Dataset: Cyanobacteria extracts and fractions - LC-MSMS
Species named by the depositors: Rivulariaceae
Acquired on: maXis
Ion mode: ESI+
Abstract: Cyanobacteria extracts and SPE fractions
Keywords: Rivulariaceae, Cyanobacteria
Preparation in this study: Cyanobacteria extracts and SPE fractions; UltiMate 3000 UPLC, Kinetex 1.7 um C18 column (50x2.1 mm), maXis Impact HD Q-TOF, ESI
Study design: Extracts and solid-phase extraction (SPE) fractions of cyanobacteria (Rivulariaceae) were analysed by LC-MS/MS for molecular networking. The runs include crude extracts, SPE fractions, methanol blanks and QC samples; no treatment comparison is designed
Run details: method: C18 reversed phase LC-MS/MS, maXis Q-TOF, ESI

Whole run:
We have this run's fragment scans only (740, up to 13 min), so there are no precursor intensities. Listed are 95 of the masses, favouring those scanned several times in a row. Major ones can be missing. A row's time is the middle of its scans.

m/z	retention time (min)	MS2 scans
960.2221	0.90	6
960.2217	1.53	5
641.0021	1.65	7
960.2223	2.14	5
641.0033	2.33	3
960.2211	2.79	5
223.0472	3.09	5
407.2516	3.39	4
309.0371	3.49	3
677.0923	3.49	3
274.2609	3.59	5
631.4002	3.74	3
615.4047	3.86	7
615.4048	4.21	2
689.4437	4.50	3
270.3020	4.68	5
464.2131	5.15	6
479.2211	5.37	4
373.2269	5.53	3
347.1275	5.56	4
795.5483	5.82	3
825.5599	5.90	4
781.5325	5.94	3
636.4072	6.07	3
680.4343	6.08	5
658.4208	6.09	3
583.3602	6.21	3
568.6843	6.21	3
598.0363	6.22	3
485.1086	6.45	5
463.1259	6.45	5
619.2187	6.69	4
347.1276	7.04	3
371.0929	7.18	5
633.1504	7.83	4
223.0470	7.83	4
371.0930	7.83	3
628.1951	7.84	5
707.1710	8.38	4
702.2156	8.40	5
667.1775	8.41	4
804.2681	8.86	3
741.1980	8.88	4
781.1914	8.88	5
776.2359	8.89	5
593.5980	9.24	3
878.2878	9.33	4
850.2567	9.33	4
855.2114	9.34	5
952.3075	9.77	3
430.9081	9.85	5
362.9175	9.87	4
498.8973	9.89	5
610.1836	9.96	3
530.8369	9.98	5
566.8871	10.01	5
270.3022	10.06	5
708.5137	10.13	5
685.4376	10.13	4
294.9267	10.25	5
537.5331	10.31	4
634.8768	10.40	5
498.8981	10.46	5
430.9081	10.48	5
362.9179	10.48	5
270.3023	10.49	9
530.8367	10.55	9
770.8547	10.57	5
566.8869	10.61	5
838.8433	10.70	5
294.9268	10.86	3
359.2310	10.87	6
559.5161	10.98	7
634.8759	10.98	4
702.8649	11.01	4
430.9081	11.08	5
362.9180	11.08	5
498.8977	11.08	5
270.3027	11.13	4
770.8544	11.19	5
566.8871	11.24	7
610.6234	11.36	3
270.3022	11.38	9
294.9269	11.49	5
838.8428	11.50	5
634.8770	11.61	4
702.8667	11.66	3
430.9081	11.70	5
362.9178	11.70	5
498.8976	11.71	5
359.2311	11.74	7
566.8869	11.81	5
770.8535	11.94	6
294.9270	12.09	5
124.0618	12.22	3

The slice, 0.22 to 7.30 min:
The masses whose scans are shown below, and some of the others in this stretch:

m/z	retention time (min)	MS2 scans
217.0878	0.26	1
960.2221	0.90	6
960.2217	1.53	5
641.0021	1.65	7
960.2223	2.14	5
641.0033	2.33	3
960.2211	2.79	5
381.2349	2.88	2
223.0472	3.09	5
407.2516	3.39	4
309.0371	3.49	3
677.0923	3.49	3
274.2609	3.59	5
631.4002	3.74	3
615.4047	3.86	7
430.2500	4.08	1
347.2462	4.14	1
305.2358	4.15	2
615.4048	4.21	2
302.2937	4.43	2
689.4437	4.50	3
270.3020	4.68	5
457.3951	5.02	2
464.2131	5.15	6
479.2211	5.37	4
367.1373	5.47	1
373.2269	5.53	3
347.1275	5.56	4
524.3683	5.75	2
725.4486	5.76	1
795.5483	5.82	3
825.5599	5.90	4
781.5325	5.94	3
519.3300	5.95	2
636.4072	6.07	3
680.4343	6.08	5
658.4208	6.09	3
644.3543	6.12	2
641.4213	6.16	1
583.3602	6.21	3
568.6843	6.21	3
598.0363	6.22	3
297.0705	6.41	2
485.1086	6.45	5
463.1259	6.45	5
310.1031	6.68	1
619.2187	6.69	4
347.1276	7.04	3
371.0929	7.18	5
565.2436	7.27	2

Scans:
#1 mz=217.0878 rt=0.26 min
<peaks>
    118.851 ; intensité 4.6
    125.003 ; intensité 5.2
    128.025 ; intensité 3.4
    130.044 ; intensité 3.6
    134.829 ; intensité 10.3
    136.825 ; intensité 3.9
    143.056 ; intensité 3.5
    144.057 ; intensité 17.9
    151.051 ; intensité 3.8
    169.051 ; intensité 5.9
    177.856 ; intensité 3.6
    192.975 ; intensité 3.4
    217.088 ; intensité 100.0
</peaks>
Likely formula C13H12O3 ([M+H]+, ion C13H13O3+).

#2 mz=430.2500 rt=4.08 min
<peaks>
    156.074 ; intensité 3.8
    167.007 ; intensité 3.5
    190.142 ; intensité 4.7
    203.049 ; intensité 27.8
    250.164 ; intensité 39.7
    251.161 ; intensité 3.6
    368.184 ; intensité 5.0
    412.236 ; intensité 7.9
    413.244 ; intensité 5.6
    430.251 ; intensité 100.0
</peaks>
Precursor loses H2O to 412.236. Formula candidates: C25H33N3NaO2+, score 0.08.

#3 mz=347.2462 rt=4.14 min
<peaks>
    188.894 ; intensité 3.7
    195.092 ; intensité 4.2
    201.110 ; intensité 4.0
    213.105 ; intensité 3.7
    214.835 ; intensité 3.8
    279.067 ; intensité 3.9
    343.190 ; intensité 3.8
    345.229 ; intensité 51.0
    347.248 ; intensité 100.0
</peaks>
Formula candidates: C18H35O6+, score 0.17.

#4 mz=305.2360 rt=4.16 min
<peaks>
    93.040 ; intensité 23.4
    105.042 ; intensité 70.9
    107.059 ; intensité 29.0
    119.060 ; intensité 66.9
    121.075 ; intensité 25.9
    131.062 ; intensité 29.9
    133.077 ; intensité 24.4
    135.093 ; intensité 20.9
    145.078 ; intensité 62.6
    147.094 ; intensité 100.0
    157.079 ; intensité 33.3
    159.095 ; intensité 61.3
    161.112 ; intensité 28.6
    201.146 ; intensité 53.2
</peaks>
No confident match or formula.

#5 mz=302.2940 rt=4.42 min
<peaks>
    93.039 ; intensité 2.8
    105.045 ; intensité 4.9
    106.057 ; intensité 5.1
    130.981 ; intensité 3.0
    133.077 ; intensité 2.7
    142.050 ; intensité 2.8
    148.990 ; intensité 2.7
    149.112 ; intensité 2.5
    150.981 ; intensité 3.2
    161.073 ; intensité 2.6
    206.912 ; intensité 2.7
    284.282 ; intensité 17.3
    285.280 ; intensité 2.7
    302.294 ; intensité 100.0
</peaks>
Precursor loses H2O to 284.282.

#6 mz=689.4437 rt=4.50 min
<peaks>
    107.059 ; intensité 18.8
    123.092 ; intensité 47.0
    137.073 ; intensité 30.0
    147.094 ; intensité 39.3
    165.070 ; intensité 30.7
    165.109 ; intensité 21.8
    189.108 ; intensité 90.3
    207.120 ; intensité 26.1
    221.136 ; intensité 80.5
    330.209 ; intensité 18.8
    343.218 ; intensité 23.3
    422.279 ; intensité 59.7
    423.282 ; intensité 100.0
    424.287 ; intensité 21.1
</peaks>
Low-mass fragments fit 123.092 C7H11N2+.

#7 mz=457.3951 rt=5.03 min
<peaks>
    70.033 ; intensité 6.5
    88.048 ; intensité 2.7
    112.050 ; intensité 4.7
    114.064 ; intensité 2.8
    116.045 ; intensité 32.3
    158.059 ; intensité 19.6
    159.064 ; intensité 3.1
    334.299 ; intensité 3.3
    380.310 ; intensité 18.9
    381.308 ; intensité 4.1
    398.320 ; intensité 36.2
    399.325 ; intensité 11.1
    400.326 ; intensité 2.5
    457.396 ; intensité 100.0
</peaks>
Precursor loses C3H9N to 398.320. Low-mass fragments fit 112.050 C4H6N3O+.

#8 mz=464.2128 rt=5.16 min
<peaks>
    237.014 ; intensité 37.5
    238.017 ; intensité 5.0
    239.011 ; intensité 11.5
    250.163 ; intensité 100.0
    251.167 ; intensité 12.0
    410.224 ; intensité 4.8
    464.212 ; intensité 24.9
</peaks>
Unassigned.

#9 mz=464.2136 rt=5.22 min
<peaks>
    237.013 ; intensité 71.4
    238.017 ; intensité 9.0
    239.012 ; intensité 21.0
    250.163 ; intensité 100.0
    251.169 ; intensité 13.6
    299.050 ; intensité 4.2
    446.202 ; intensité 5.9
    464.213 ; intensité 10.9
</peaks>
Formula candidates: C25H35KN3OS+, score 0.58. If right, neutral C25H35N3OS, [M+K]+. Assuming C25H35KN3OS+: fragment formulas: 446.202 C25H33KN3S+, 250.163 C15H24NS+.

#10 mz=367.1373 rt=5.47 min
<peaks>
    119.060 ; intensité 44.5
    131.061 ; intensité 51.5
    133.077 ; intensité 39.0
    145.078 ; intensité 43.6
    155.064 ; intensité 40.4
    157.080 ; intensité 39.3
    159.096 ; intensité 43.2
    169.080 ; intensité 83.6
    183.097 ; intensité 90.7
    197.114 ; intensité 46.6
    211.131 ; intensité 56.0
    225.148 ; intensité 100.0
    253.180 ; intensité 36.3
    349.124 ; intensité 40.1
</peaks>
Precursor loses H2O to 349.124.

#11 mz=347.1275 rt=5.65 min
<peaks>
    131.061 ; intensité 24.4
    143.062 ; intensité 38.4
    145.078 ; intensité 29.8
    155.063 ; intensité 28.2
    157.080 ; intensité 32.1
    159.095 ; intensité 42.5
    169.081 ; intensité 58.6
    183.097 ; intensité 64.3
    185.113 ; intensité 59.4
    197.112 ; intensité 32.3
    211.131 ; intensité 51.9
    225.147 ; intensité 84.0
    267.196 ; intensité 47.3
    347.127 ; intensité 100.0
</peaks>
No confident match or formula.

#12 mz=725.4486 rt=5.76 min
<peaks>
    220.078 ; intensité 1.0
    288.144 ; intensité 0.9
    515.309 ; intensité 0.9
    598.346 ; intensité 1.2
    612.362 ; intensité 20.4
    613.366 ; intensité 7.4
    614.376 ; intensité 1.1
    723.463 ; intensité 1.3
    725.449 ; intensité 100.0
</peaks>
Likely formula C38H62N4O8 ([M+Na]+, ion C38H62N4NaO8+).
Structure candidates for C38H62N4O8 [M+Na]+, most likely first: C#CCCCC1OC(=O)C(C(C)C)N(C)C(=O)C2CCCN2C(=O)C(C(C)CC)OC(=O)C(C(C)CC)N(C)C(=O)C(C(C)C)NC(=O)C1C (in silico) 0.07 | C#CCCCCC1OC(=O)C(C(C)C)N(C)C(=O)C2CCCN2C(=O)C(C(C)CC)OC(=O)C(C(C)C)N(C)C(=O)C(C(C)C)NC(=O)C1C (in silico) 0.06 | none of these 0.87

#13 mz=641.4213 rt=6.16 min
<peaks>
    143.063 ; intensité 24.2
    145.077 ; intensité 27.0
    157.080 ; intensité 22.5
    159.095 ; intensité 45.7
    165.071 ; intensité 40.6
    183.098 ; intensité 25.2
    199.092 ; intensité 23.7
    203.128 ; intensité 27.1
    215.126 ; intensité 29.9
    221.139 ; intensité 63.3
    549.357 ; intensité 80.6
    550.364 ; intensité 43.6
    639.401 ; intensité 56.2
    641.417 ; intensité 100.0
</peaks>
Best formula C33H55F3N6OS as [M+H]+; not identified further.
Annotated peaks: 641.417: C33H56F3N6OS+ (precursor) | 550.364: C31H50F2N3OS+ (loss of C2H6FN3) | 215.126: C12H20FS+ | 159.095: C7H15N2S+ | 157.080: C7H13N2S+ | 143.063: C6H11N2S+

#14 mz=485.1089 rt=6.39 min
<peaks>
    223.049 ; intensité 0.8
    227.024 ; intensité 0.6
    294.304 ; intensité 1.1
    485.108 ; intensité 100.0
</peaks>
Ion formula probably C22H22NaO11+. A better scan would help confirm this.

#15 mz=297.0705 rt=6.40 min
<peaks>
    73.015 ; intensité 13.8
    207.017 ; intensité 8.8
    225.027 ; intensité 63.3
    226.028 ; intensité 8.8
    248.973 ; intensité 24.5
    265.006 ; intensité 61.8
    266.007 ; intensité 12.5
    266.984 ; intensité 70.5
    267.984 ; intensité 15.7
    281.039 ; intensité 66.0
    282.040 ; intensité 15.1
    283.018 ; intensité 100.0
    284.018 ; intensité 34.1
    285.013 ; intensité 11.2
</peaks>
Reads as metal adduct ion.

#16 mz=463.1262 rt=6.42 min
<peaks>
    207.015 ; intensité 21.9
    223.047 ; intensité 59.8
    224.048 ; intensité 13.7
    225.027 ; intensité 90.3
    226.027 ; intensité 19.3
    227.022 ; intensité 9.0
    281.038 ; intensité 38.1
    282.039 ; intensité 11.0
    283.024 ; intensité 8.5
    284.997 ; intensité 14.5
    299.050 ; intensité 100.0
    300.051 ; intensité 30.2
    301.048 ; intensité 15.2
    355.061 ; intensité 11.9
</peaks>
Ion formula probably C22H23O11+. This ion alone may not settle the call. Some main peaks are unassigned, so the spectrum may be mixed.

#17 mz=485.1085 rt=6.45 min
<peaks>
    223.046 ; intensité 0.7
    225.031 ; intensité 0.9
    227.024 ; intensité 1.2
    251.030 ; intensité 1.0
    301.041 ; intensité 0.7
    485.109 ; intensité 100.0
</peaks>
Ion formula probably C22H22NaO11+. A better scan would help confirm this.
Annotated peaks: 485.109: C22H22NaO11+ (precursor) | 251.030: C13H8NaO4+ | 223.046: C7H11O8+

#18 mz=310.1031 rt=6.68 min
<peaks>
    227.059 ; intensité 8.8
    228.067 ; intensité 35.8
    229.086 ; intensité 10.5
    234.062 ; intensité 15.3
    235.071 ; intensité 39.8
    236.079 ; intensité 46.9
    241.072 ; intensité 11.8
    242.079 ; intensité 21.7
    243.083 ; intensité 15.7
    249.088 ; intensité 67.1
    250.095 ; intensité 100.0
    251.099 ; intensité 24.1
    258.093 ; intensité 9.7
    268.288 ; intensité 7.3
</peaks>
Reads as metal adduct ion.

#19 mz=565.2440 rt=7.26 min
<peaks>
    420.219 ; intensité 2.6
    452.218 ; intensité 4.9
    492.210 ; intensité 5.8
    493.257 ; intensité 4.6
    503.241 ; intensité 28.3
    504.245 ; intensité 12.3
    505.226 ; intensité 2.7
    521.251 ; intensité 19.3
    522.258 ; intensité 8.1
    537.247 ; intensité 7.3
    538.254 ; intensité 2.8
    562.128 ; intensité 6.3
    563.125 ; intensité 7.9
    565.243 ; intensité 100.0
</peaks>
Precursor loses CO to 537.247, CO2 to 521.251.

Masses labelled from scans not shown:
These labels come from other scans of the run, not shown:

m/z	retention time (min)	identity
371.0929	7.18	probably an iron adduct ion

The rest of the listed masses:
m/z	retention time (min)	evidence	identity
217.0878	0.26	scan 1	probably C13H12O3 [M+H]+
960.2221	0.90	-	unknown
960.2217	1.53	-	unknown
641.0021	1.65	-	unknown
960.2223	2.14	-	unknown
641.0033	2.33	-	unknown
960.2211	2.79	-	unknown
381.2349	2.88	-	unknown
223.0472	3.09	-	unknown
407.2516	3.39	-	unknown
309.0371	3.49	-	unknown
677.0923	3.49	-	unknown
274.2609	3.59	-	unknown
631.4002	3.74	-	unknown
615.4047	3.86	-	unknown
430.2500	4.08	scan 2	unknown
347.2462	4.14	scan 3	unknown
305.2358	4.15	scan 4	unknown
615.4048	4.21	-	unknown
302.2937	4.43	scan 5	unknown
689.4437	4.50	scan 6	unknown
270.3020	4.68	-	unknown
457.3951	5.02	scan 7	unknown
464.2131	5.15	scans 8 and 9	unknown
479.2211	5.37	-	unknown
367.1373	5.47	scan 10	unknown
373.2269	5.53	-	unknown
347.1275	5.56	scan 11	unknown
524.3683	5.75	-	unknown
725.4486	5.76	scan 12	probably C38H62N4O8 [M+Na]+
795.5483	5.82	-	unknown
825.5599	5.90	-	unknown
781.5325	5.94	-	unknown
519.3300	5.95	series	likely a PEG-type polymer or detergent, in a series 44.026 Da apart in neutral mass
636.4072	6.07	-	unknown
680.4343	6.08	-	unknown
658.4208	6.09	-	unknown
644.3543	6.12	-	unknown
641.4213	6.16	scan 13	probably C33H55F3N6OS [M+H]+
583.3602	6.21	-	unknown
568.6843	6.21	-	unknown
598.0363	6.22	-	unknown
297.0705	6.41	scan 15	probably a metal adduct ion
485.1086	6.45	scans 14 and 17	tentatively C22H22NaO11+
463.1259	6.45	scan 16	tentatively C22H23O11+ (the spectrum may be mixed)
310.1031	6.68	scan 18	probably a metal adduct ion
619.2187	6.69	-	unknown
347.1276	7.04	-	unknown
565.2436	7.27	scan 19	unknown